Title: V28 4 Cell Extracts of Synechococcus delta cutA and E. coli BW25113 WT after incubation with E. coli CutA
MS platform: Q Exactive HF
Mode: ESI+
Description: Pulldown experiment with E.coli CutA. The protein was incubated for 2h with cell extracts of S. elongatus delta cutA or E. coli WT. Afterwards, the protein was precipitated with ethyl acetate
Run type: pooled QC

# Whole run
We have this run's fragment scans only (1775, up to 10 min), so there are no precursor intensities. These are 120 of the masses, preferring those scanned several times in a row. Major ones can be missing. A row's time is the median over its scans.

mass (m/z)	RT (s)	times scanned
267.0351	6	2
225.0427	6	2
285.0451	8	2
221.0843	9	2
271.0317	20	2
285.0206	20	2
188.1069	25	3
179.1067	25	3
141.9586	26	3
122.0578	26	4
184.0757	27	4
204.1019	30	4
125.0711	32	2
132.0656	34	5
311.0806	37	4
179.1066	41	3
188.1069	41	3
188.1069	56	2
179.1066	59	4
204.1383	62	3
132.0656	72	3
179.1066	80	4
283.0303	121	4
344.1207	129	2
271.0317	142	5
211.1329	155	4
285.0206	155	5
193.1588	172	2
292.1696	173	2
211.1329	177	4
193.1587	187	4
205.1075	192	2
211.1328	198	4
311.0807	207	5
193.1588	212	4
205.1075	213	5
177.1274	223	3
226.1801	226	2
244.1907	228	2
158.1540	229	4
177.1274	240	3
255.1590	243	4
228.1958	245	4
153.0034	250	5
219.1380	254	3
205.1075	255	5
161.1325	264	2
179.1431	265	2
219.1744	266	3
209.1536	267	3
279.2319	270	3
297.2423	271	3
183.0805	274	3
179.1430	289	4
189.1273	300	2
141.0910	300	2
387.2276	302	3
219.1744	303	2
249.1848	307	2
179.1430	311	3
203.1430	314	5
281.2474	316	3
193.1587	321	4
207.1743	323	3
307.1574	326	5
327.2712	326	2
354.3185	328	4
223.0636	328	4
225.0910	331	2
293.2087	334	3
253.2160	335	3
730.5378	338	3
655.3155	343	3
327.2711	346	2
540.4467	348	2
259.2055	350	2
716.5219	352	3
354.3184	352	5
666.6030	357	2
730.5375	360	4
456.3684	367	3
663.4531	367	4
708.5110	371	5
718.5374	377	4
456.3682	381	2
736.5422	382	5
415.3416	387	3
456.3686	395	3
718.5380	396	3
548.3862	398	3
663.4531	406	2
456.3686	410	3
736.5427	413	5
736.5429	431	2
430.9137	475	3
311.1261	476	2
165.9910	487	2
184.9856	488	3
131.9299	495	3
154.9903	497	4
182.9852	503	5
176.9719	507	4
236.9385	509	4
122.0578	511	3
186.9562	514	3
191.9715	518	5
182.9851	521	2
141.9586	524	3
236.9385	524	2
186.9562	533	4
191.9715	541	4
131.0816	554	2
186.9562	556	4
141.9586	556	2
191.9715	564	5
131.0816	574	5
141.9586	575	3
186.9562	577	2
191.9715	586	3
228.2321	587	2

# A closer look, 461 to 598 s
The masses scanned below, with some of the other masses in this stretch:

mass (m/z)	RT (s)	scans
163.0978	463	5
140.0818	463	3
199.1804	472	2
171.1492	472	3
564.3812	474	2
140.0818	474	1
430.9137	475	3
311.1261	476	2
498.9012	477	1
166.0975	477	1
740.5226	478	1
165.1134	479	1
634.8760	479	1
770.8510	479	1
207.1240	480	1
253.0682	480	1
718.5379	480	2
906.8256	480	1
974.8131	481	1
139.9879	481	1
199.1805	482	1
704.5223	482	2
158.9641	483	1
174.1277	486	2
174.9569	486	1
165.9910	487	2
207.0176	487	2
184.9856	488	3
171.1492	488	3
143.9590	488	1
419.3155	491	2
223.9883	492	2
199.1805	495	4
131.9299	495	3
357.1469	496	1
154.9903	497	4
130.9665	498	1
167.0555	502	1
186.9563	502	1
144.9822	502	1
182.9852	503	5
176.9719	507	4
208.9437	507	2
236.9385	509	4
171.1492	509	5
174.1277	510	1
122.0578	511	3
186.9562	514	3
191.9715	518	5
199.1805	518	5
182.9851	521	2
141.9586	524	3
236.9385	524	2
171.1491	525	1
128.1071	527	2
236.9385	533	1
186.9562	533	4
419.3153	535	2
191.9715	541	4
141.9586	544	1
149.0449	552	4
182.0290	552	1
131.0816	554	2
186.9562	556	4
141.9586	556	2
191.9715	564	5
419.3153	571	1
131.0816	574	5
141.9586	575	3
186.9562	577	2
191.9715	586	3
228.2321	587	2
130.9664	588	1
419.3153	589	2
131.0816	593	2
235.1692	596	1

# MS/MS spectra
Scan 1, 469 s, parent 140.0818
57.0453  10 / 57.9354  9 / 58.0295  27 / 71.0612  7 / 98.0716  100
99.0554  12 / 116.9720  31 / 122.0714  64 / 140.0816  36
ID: C6H10N3O+; most likely C6H9N3O as [M+H]+. No structure assigned. Confidence 0.98. Likely class: Organonitrogen compounds.
Annotated peaks:
  57.0453: C2H5N2+ (loss of C4H5NO)
  58.0295: C2H4NO+ (loss of C4H6N2)
  71.0612: C3H7N2+ (loss of C3H3NO)
  98.0716: C4H8N3+ (loss of C2H2O)
  99.0554: C4H7N2O+ (loss of C2H3N)
  122.0714: C6H8N3+ (loss of H2O)
  140.0816: C6H10N3O+ (precursor)
Chance of each structure for C6H9N3O [M+H]+:
  N-(1-methylpyrazol-4-yl)acetamide, CC(=O)Nc1cnn(C)c1, p=7%
  N-(2-methyl-1H-imidazol-5-yl)acetamide, CC(=O)Nc1cnc(C)[nH]1, p=6%
  other, p=87%

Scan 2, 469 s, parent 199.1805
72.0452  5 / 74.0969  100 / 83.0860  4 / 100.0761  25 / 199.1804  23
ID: C11H23N2O+; most likely C11H22N2O as [M+H]+. No structure assigned. Confidence 0.96. Likely class: Organic carbonic acids and derivatives.
Annotated peaks:
  72.0452: C3H6NO+ (loss of C8H17N)
  74.0969: C4H12N+ (loss of C7H11NO)
  83.0860: C6H11+ (loss of C5H12N2O)
  100.0761: C5H10NO+ (loss of C6H13N)
  199.1804: C11H23N2O+ (precursor)
Chance of each structure for C11H22N2O [M+H]+:
  3-cyclohexyl-1,1-diethylurea, CCN(CC)C(=O)NC1CCCCC1, p=20%
  other, p=80%

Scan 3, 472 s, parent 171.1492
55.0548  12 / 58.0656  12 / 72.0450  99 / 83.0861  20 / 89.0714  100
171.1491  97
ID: C9H19N2O+; most likely C9H18N2O as [M+H]+. No structure assigned. Confidence 0.90.
Annotated peaks:
  55.0548: C4H7+ (loss of C5H12N2O)
  58.0656: C3H8N+ (loss of C6H11NO)
  72.0450: C3H6NO+ (loss of C6H13N)
  83.0861: C6H11+ (loss of C3H8N2O)
  89.0714: C3H9N2O+ (loss of C6H10)
  171.1491: C9H19N2O+ (precursor)
Chance of each structure for C9H18N2O [M+H]+:
  3-Cyclohexyl-1,1-dimethylurea, CN(C)C(=O)NC1CCCCC1, p=28%
  other, p=72%

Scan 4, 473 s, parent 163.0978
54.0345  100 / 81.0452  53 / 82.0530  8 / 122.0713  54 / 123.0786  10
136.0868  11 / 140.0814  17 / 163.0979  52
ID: Composition C8H11N4+; not identified further. Confidence 1.00.
Annotated peaks:
  54.0345: C3H4N+ (loss of C5H7N3)
  81.0452: C4H5N2+ (loss of C4H6N2)
  122.0713: C6H8N3+ (loss of C2H3N)
  136.0868: C7H10N3+ (loss of HCN)
  163.0979: C8H11N4+ (precursor)

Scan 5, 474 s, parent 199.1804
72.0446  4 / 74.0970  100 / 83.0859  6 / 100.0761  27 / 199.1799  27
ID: C11H23N2O+; most likely C11H22N2O as [M+H]+. No structure assigned. Confidence 0.96. Likely class: Organic carbonic acids and derivatives.
Annotated peaks:
  72.0446: C3H6NO+ (loss of C8H17N)
  74.0970: C4H12N+ (loss of C7H11NO)
  83.0859: C6H11+ (loss of C5H12N2O)
  100.0761: C5H10NO+ (loss of C6H13N)
  199.1799: C11H23N2O+ (precursor)
Chance of each structure for C11H22N2O [M+H]+:
  3-cyclohexyl-1,1-diethylurea, CCN(CC)C(=O)NC1CCCCC1, p=20%
  other, p=80%

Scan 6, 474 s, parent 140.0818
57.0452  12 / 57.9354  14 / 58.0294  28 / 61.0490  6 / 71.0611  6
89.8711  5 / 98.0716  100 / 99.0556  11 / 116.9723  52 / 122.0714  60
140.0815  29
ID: C6H10N3O+; most likely C6H9N3O as [M+H]+. No structure assigned. Confidence 0.98.
Annotated peaks:
  57.0452: C2H5N2+ (loss of C4H5NO)
  58.0294: C2H4NO+ (loss of C4H6N2)
  71.0611: C3H7N2+ (loss of C3H3NO)
  98.0716: C4H8N3+ (loss of C2H2O)
  99.0556: C4H7N2O+ (loss of C2H3N)
  122.0714: C6H8N3+ (loss of H2O)
  140.0815: C6H10N3O+ (precursor)

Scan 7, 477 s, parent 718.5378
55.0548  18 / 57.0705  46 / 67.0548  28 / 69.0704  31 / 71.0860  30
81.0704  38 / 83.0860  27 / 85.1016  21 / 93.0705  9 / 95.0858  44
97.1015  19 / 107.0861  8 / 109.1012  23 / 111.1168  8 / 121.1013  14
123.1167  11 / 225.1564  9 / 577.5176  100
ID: Lipid: PE 34:1 (C39H76NO8P, [M+H]+).
Annotated peaks:
  55.0548: C4H7+
  57.0705: C4H9+
  67.0548: C5H7+
  69.0704: C5H9+
  71.0860: C5H11+
  81.0704: C6H9+
  83.0860: C6H11+
  85.1016: C6H13+
  93.0705: C7H9+
  95.0858: C7H11+
  97.1015: C7H13+
  107.0861: C8H11+
  109.1012: C8H13+
  111.1168: C8H15+
  121.1013: C9H13+
  123.1167: C9H15+

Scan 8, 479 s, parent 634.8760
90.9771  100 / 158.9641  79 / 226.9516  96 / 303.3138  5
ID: Likely salt cluster ion. Confidence 0.80.

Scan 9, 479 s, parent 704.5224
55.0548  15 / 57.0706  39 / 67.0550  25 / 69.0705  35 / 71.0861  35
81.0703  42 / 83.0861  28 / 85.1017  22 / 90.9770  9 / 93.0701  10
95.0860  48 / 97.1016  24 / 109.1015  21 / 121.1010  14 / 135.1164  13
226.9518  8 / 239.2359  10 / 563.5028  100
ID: [M+H]+ of PE 33:1, C38H74NO8P (rule-based lipid annotation). Sum composition; the individual chains are not resolved.
Annotated peaks:
  55.0548: C4H7+
  57.0706: C4H9+
  67.0550: C5H7+
  69.0705: C5H9+
  71.0861: C5H11+
  81.0703: C6H9+
  83.0861: C6H11+
  85.1017: C6H13+
  93.0701: C7H9+
  95.0860: C7H11+
  97.1016: C7H13+
  109.1015: C8H13+
  121.1010: C9H13+
  135.1164: C10H15+

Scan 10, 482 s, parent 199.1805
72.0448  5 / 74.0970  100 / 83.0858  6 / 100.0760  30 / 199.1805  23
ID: C11H23N2O+; most likely C11H22N2O as [M+H]+. No structure assigned. Confidence 0.96. Likely class: Organic carbonic acids and derivatives.
Annotated peaks:
  72.0448: C3H6NO+ (loss of C8H17N)
  74.0970: C4H12N+ (loss of C7H11NO)
  83.0858: C6H11+ (loss of C5H12N2O)
  100.0760: C5H10NO+ (loss of C6H13N)
  199.1805: C11H23N2O+ (precursor)
Chance of each structure for C11H22N2O [M+H]+:
  3-cyclohexyl-1,1-diethylurea, CCN(CC)C(=O)NC1CCCCC1, p=20%
  other, p=80%

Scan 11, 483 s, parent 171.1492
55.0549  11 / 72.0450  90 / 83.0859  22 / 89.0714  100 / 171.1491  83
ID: C9H19N2O+; most likely C9H18N2O as [M+H]+. No structure assigned. Confidence 0.90.
Annotated peaks:
  55.0549: C4H7+ (loss of C5H12N2O)
  72.0450: C3H6NO+ (loss of C6H13N)
  83.0859: C6H11+ (loss of C3H8N2O)
  89.0714: C3H9N2O+ (loss of C6H10)
  171.1491: C9H19N2O+ (precursor)
Chance of each structure for C9H18N2O [M+H]+:
  3-Cyclohexyl-1,1-dimethylurea, CN(C)C(=O)NC1CCCCC1, p=28%
  other, p=72%

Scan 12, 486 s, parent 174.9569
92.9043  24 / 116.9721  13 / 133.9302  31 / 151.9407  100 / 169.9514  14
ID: Likely inorganic or metal-containing ion. Confidence 0.80.

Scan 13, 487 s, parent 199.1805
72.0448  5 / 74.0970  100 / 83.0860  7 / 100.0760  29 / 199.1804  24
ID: C11H23N2O+; most likely C11H22N2O as [M+H]+. No structure assigned. Confidence 0.96. Likely class: Organic carbonic acids and derivatives.
Annotated peaks:
  72.0448: C3H6NO+ (loss of C8H17N)
  74.0970: C4H12N+ (loss of C7H11NO)
  83.0860: C6H11+ (loss of C5H12N2O)
  100.0760: C5H10NO+ (loss of C6H13N)
  199.1804: C11H23N2O+ (precursor)
Chance of each structure for C11H22N2O [M+H]+:
  3-cyclohexyl-1,1-diethylurea, CCN(CC)C(=O)NC1CCCCC1, p=20%
  other, p=80%

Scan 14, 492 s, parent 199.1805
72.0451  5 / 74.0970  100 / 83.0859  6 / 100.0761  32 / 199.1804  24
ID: C11H23N2O+; most likely C11H22N2O as [M+H]+. No structure assigned. Confidence 0.96. Likely class: Organic carbonic acids and derivatives.
Annotated peaks:
  72.0451: C3H6NO+ (loss of C8H17N)
  74.0970: C4H12N+ (loss of C7H11NO)
  83.0859: C6H11+ (loss of C5H12N2O)
  100.0761: C5H10NO+ (loss of C6H13N)
  199.1804: C11H23N2O+ (precursor)
Chance of each structure for C11H22N2O [M+H]+:
  3-cyclohexyl-1,1-diethylurea, CCN(CC)C(=O)NC1CCCCC1, p=20%
  other, p=80%

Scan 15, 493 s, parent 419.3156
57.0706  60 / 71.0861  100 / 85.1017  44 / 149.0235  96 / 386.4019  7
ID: C26H43O4+; most likely C26H42O4 as [M+H]+. No structure assigned. Confidence 0.98. Likely class: Benzene and substituted derivatives.
Annotated peaks:
  57.0706: C4H9+
  71.0861: C5H11+
  85.1017: C6H13+
  149.0235: C8H5O3+

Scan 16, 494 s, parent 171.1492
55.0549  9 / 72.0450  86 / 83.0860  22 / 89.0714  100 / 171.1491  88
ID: C9H19N2O+; most likely C9H18N2O as [M+H]+. No structure assigned. Confidence 0.91.
Annotated peaks:
  55.0549: C4H7+ (loss of C5H12N2O)
  72.0450: C3H6NO+ (loss of C6H13N)
  83.0860: C6H11+ (loss of C3H8N2O)
  89.0714: C3H9N2O+ (loss of C6H10)
  171.1491: C9H19N2O+ (precursor)
Chance of each structure for C9H18N2O [M+H]+:
  3-Cyclohexyl-1,1-dimethylurea, CN(C)C(=O)NC1CCCCC1, p=28%
  other, p=72%

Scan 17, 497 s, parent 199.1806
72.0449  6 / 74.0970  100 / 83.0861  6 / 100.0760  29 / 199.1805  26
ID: C11H23N2O+; most likely C11H22N2O as [M+H]+. No structure assigned. Confidence 0.96. Likely class: Organic carbonic acids and derivatives.
Annotated peaks:
  72.0449: C3H6NO+ (loss of C8H17N)
  74.0970: C4H12N+ (loss of C7H11NO)
  83.0861: C6H11+ (loss of C5H12N2O)
  100.0760: C5H10NO+ (loss of C6H13N)
  199.1805: C11H23N2O+ (precursor)
Chance of each structure for C11H22N2O [M+H]+:
  3-cyclohexyl-1,1-diethylurea, CCN(CC)C(=O)NC1CCCCC1, p=20%
  other, p=80%

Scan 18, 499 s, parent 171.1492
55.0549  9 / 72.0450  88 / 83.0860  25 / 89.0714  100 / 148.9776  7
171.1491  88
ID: C9H19N2O+; most likely C9H18N2O as [M+H]+. No structure assigned. Confidence 0.91.
Annotated peaks:
  55.0549: C4H7+ (loss of C5H12N2O)
  72.0450: C3H6NO+ (loss of C6H13N)
  83.0860: C6H11+ (loss of C3H8N2O)
  89.0714: C3H9N2O+ (loss of C6H10)
  171.1491: C9H19N2O+ (precursor)
Chance of each structure for C9H18N2O [M+H]+:
  3-Cyclohexyl-1,1-dimethylurea, CN(C)C(=O)NC1CCCCC1, p=28%
  other, p=72%

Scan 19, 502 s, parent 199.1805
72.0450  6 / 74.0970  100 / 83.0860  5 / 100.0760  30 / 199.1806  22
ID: C11H23N2O+; most likely C11H22N2O as [M+H]+. No structure assigned. Confidence 0.96. Likely class: Organic carbonic acids and derivatives.
Annotated peaks:
  72.0450: C3H6NO+ (loss of C8H17N)
  74.0970: C4H12N+ (loss of C7H11NO)
  83.0860: C6H11+ (loss of C5H12N2O)
  100.0760: C5H10NO+ (loss of C6H13N)
  199.1806: C11H23N2O+ (precursor)
Chance of each structure for C11H22N2O [M+H]+:
  3-cyclohexyl-1,1-diethylurea, CCN(CC)C(=O)NC1CCCCC1, p=20%
  other, p=80%

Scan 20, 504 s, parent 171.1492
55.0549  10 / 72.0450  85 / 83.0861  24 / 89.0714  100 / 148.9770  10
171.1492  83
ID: C9H19N2O+; most likely C9H18N2O as [M+H]+. No structure assigned. Confidence 0.90.
Annotated peaks:
  55.0549: C4H7+ (loss of C5H12N2O)
  72.0450: C3H6NO+ (loss of C6H13N)
  83.0861: C6H11+ (loss of C3H8N2O)
  89.0714: C3H9N2O+ (loss of C6H10)
  171.1492: C9H19N2O+ (precursor)
Chance of each structure for C9H18N2O [M+H]+:
  3-Cyclohexyl-1,1-dimethylurea, CN(C)C(=O)NC1CCCCC1, p=28%
  other, p=72%

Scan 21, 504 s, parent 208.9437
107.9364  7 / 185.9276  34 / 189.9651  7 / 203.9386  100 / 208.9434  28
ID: Likely inorganic or metal-containing ion. Confidence 0.65.

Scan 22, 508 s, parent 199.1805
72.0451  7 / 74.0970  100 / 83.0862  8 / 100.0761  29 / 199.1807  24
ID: C11H23N2O+; most likely C11H22N2O as [M+H]+. No structure assigned. Confidence 0.96. Likely class: Organic carbonic acids and derivatives.
Annotated peaks:
  72.0451: C3H6NO+ (loss of C8H17N)
  74.0970: C4H12N+ (loss of C7H11NO)
  83.0862: C6H11+ (loss of C5H12N2O)
  100.0761: C5H10NO+ (loss of C6H13N)
  199.1807: C11H23N2O+ (precursor)
Chance of each structure for C11H22N2O [M+H]+:
  3-cyclohexyl-1,1-diethylurea, CCN(CC)C(=O)NC1CCCCC1, p=20%
  other, p=80%

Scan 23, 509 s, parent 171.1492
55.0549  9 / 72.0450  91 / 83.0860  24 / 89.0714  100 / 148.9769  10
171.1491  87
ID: C9H19N2O+; most likely C9H18N2O as [M+H]+. No structure assigned. Confidence 0.90.
Annotated peaks:
  55.0549: C4H7+ (loss of C5H12N2O)
  72.0450: C3H6NO+ (loss of C6H13N)
  83.0860: C6H11+ (loss of C3H8N2O)
  89.0714: C3H9N2O+ (loss of C6H10)
  171.1491: C9H19N2O+ (precursor)
Chance of each structure for C9H18N2O [M+H]+:
  3-Cyclohexyl-1,1-dimethylurea, CN(C)C(=O)NC1CCCCC1, p=28%
  other, p=72%

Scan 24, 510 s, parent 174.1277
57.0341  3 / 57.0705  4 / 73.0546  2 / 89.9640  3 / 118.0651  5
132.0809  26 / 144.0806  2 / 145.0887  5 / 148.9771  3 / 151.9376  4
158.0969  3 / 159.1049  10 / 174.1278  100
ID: Likely 2,2,4-Trimethyl-1,2-dihydroquinoline, CC1=CC(C)(C)Nc2ccccc21 (C12H15N, [M+H]+). Confidence 0.74.
Annotated peaks:
  57.0705: C4H9+ (loss of C8H7N)
  118.0651: C8H8N+ (loss of C4H8)
  132.0809: C9H10N+ (loss of C3H6)
  144.0806: C10H10N+ (loss of C2H6)
  145.0887: C10H11N+•
  158.0969: C11H12N+ (loss of CH4)
  159.1049: C11H13N+•
  174.1278: C12H16N+ (precursor)
Chance of each structure for C12H15N [M+H]+:
  2,2,4-Trimethyl-1,2-dihydroquinoline, CC1=CC(C)(C)Nc2ccccc21, p=74%
  other, p=26%

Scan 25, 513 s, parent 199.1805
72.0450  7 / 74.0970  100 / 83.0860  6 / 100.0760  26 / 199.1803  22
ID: C11H23N2O+; most likely C11H22N2O as [M+H]+. No structure assigned. Confidence 0.96. Likely class: Organic carbonic acids and derivatives.
Annotated peaks:
  72.0450: C3H6NO+ (loss of C8H17N)
  74.0970: C4H12N+ (loss of C7H11NO)
  83.0860: C6H11+ (loss of C5H12N2O)
  100.0760: C5H10NO+ (loss of C6H13N)
  199.1803: C11H23N2O+ (precursor)
Chance of each structure for C11H22N2O [M+H]+:
  3-cyclohexyl-1,1-diethylurea, CCN(CC)C(=O)NC1CCCCC1, p=20%
  other, p=80%

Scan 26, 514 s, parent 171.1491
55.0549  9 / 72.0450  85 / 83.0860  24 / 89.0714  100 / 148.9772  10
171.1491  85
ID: C9H19N2O+; most likely C9H18N2O as [M+H]+. No structure assigned. Confidence 0.90.
Annotated peaks:
  55.0549: C4H7+ (loss of C5H12N2O)
  72.0450: C3H6NO+ (loss of C6H13N)
  83.0860: C6H11+ (loss of C3H8N2O)
  89.0714: C3H9N2O+ (loss of C6H10)
  171.1491: C9H19N2O+ (precursor)
Chance of each structure for C9H18N2O [M+H]+:
  3-Cyclohexyl-1,1-dimethylurea, CN(C)C(=O)NC1CCCCC1, p=28%
  other, p=72%

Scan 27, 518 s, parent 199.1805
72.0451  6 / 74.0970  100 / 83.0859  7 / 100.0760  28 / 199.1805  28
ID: C11H23N2O+; most likely C11H22N2O as [M+H]+. No structure assigned. Confidence 0.96. Likely class: Organic carbonic acids and derivatives.
Annotated peaks:
  72.0451: C3H6NO+ (loss of C8H17N)
  74.0970: C4H12N+ (loss of C7H11NO)
  83.0859: C6H11+ (loss of C5H12N2O)
  100.0760: C5H10NO+ (loss of C6H13N)
  199.1805: C11H23N2O+ (precursor)
Chance of each structure for C11H22N2O [M+H]+:
  3-cyclohexyl-1,1-diethylurea, CCN(CC)C(=O)NC1CCCCC1, p=20%
  other, p=80%

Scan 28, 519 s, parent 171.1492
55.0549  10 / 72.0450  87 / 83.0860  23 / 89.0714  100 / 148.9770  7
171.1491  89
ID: C9H19N2O+; most likely C9H18N2O as [M+H]+. No structure assigned. Confidence 0.90.
Annotated peaks:
  55.0549: C4H7+ (loss of C5H12N2O)
  72.0450: C3H6NO+ (loss of C6H13N)
  83.0860: C6H11+ (loss of C3H8N2O)
  89.0714: C3H9N2O+ (loss of C6H10)
  171.1491: C9H19N2O+ (precursor)
Chance of each structure for C9H18N2O [M+H]+:
  3-Cyclohexyl-1,1-dimethylurea, CN(C)C(=O)NC1CCCCC1, p=28%
  other, p=72%

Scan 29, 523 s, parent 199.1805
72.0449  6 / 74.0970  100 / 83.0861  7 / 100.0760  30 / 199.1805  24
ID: C11H23N2O+; most likely C11H22N2O as [M+H]+. No structure assigned. Confidence 0.96. Likely class: Organic carbonic acids and derivatives.
Annotated peaks:
  72.0449: C3H6NO+ (loss of C8H17N)
  74.0970: C4H12N+ (loss of C7H11NO)
  83.0861: C6H11+ (loss of C5H12N2O)
  100.0760: C5H10NO+ (loss of C6H13N)
  199.1805: C11H23N2O+ (precursor)
Chance of each structure for C11H22N2O [M+H]+:
  3-cyclohexyl-1,1-diethylurea, CCN(CC)C(=O)NC1CCCCC1, p=20%
  other, p=80%

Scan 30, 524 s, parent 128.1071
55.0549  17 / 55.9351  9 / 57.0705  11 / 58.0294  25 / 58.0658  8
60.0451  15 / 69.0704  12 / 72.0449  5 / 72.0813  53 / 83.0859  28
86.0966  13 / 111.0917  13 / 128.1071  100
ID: Composition C7H14NO+; not identified further. Confidence 0.97.
Annotated peaks:
  55.0549: C4H7+ (loss of C3H7NO)
  57.0705: C4H9+ (loss of C3H5NO)
  58.0294: C2H4NO+ (loss of C5H10)
  58.0658: C3H8N+ (loss of C4H6O)
  60.0451: C2H6NO+ (loss of C5H8)
  69.0704: C5H9+ (loss of C2H5NO)
  72.0449: C3H6NO+ (loss of C4H8)
  72.0813: C4H10N+ (loss of C3H4O)
  83.0859: C6H11+ (loss of CH3NO)
  86.0966: C5H12N+ (loss of C2H2O)
  128.1071: C7H14NO+ (precursor)

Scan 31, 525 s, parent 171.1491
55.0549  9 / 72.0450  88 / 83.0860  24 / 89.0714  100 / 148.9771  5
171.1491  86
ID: C9H19N2O+; most likely C9H18N2O as [M+H]+. No structure assigned. Confidence 0.91.
Annotated peaks:
  55.0549: C4H7+ (loss of C5H12N2O)
  72.0450: C3H6NO+ (loss of C6H13N)
  83.0860: C6H11+ (loss of C3H8N2O)
  89.0714: C3H9N2O+ (loss of C6H10)
  171.1491: C9H19N2O+ (precursor)
Chance of each structure for C9H18N2O [M+H]+:
  3-Cyclohexyl-1,1-dimethylurea, CN(C)C(=O)NC1CCCCC1, p=28%
  other, p=72%

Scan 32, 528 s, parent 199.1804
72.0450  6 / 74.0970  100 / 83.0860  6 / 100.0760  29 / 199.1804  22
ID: C11H23N2O+; most likely C11H22N2O as [M+H]+. No structure assigned. Confidence 0.96. Likely class: Organic carbonic acids and derivatives.
Annotated peaks:
  72.0450: C3H6NO+ (loss of C8H17N)
  74.0970: C4H12N+ (loss of C7H11NO)
  83.0860: C6H11+ (loss of C5H12N2O)
  100.0760: C5H10NO+ (loss of C6H13N)
  199.1804: C11H23N2O+ (precursor)
Chance of each structure for C11H22N2O [M+H]+:
  3-cyclohexyl-1,1-diethylurea, CCN(CC)C(=O)NC1CCCCC1, p=20%
  other, p=80%

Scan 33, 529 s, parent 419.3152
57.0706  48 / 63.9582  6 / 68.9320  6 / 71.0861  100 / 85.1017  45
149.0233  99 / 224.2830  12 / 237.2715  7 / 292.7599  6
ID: C26H43O4+; most likely C26H42O4 as [M+H]+. No structure assigned. Confidence 0.97. Likely class: Benzene and substituted derivatives.
Annotated peaks:
  57.0706: C4H9+
  71.0861: C5H11+
  85.1017: C6H13+
  149.0233: C8H5O3+

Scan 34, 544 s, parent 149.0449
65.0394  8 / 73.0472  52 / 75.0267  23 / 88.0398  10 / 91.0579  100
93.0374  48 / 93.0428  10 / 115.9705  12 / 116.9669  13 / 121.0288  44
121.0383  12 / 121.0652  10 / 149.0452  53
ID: Low-mass fragments fit 88.0398 C3H6NO2+. No formula scored well. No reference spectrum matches.

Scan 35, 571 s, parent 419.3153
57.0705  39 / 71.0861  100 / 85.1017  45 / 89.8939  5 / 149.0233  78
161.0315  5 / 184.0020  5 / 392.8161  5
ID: C26H43O4+; most likely C26H42O4 as [M+H]+. No structure assigned. Confidence 0.97. Likely class: Benzene and substituted derivatives.
Annotated peaks:
  57.0705: C4H9+
  71.0861: C5H11+
  85.1017: C6H13+
  149.0233: C8H5O3+

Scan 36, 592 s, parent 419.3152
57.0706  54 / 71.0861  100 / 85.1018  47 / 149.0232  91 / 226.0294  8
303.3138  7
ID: C26H43O4+; most likely C26H42O4 as [M+H]+. No structure assigned. Confidence 0.98. Likely class: Benzene and substituted derivatives.
Annotated peaks:
  57.0706: C4H9+
  71.0861: C5H11+
  85.1018: C6H13+
  149.0232: C8H5O3+

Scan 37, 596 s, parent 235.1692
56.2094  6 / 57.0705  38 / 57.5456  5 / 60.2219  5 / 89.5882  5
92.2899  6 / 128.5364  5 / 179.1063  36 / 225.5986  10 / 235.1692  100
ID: [M+H]+ of C15H22O2; a weak lead is 3,5-Ditert-butyl-4-hydroxybenzaldehyde, CC(C)(C)c1cc(C=O)cc(C(C)(C)C)c1O or something close to it. Confidence 0.59.
Annotated peaks:
  57.0705: C4H9+ (loss of C11H14O2)
  179.1063: C11H15O2+ (loss of C4H8)
  235.1692: C15H23O2+ (precursor)
Chance of each structure for C15H22O2 [M+H]+:
  3,5-Ditert-butyl-4-hydroxybenzaldehyde, CC(C)(C)c1cc(C=O)cc(C(C)(C)C)c1O, p=44%
  3,5-Di-tert-butylsalicylaldehyde, CC(C)(C)c1cc(C=O)c(O)c(C(C)(C)C)c1, p=6%
  other, p=50%

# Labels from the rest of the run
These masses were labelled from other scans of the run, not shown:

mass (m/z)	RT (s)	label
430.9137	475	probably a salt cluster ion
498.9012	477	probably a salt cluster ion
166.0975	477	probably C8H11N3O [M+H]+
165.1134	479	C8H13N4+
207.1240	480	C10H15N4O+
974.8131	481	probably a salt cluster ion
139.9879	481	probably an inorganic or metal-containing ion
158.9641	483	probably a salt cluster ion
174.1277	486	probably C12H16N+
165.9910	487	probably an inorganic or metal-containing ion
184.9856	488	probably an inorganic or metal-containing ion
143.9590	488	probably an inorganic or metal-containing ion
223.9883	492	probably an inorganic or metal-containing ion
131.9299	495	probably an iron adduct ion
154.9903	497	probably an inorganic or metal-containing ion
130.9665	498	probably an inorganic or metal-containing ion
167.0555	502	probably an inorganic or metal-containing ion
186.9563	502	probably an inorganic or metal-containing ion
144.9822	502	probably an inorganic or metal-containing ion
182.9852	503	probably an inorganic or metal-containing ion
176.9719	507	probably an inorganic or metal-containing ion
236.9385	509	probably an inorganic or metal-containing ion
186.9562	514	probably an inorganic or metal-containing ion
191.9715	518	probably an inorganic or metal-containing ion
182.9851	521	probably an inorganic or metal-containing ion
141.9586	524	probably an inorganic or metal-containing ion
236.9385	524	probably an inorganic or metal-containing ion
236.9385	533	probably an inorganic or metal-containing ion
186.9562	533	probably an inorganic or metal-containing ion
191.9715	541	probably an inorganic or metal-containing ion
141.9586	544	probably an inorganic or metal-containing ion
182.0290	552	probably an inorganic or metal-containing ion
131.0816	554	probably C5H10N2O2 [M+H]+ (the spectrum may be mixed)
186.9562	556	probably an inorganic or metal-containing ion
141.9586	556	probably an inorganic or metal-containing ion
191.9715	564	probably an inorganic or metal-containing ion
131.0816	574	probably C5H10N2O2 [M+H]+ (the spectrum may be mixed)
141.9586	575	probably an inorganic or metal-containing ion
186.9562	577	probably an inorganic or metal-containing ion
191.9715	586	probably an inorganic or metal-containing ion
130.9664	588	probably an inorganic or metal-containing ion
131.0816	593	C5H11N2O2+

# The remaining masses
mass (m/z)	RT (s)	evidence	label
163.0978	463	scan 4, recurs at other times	C8H11N4+ (perhaps background, or a peak's tail)
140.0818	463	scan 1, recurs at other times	probably C6H9N3O [M+H]+ (perhaps background, or a peak's tail)
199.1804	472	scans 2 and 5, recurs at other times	probably C11H22N2O [M+H]+ (perhaps background, or a peak's tail)
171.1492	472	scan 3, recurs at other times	probably C9H18N2O [M+H]+ (perhaps background, or a peak's tail)
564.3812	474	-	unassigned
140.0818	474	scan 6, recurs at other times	probably C6H9N3O [M+H]+ (perhaps background, or a peak's tail)
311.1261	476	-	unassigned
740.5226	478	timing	probably [M+Na]+ of the molecule that gives 718.5379 (PE 34:1)
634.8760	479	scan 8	probably a salt cluster ion
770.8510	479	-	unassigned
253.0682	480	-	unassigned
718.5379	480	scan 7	PE 34:1, C39H76NO8P [M+H]+
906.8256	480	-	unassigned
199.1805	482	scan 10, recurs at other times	probably C11H22N2O [M+H]+ (perhaps background, or a peak's tail)
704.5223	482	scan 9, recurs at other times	PE 33:1, C38H74NO8P [M+H]+ (perhaps background, or a peak's tail)
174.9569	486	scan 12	probably an inorganic or metal-containing ion
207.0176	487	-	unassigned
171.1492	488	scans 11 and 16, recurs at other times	probably C9H18N2O [M+H]+ (perhaps background, or a peak's tail)
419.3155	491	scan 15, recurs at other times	probably C26H42O4 [M+H]+ (perhaps background, or a peak's tail)
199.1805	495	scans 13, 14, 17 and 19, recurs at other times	probably C11H22N2O [M+H]+ (perhaps background, or a peak's tail)
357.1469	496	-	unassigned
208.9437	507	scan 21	probably an inorganic or metal-containing ion
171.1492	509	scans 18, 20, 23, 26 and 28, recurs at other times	probably C9H18N2O [M+H]+ (perhaps background, or a peak's tail)
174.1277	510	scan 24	likely 2,2,4-Trimethyl-1,2-dihydroquinoline, C12H15N [M+H]+, usually a lab contaminant
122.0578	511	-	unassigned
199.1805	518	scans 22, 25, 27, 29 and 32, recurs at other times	probably C11H22N2O [M+H]+ (perhaps background, or a peak's tail)
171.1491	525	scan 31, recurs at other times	probably C9H18N2O [M+H]+ (perhaps background, or a peak's tail)
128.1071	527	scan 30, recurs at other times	C7H14NO+ (perhaps background, or a peak's tail)
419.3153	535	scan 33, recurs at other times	probably C26H42O4 [M+H]+ (perhaps background, or a peak's tail)
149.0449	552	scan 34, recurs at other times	unassigned (perhaps background, or a peak's tail)
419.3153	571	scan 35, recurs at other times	probably C26H42O4 [M+H]+ (perhaps background, or a peak's tail)
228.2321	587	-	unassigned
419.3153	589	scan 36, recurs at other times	probably C26H42O4 [M+H]+ (perhaps background, or a peak's tail)
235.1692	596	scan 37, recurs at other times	tentatively 3,5-Ditert-butyl-4-hydroxybenzaldehyde or an isomer, C15H22O2 [M+H]+, usually a lab contaminant (perhaps background, or a peak's tail)

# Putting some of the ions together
- At 480 s, 2 masses probably come from one molecule, PE 34:1 (C39H76NO8P): 718.5379 [M+H]+ and 740.5226 [M+Na]+.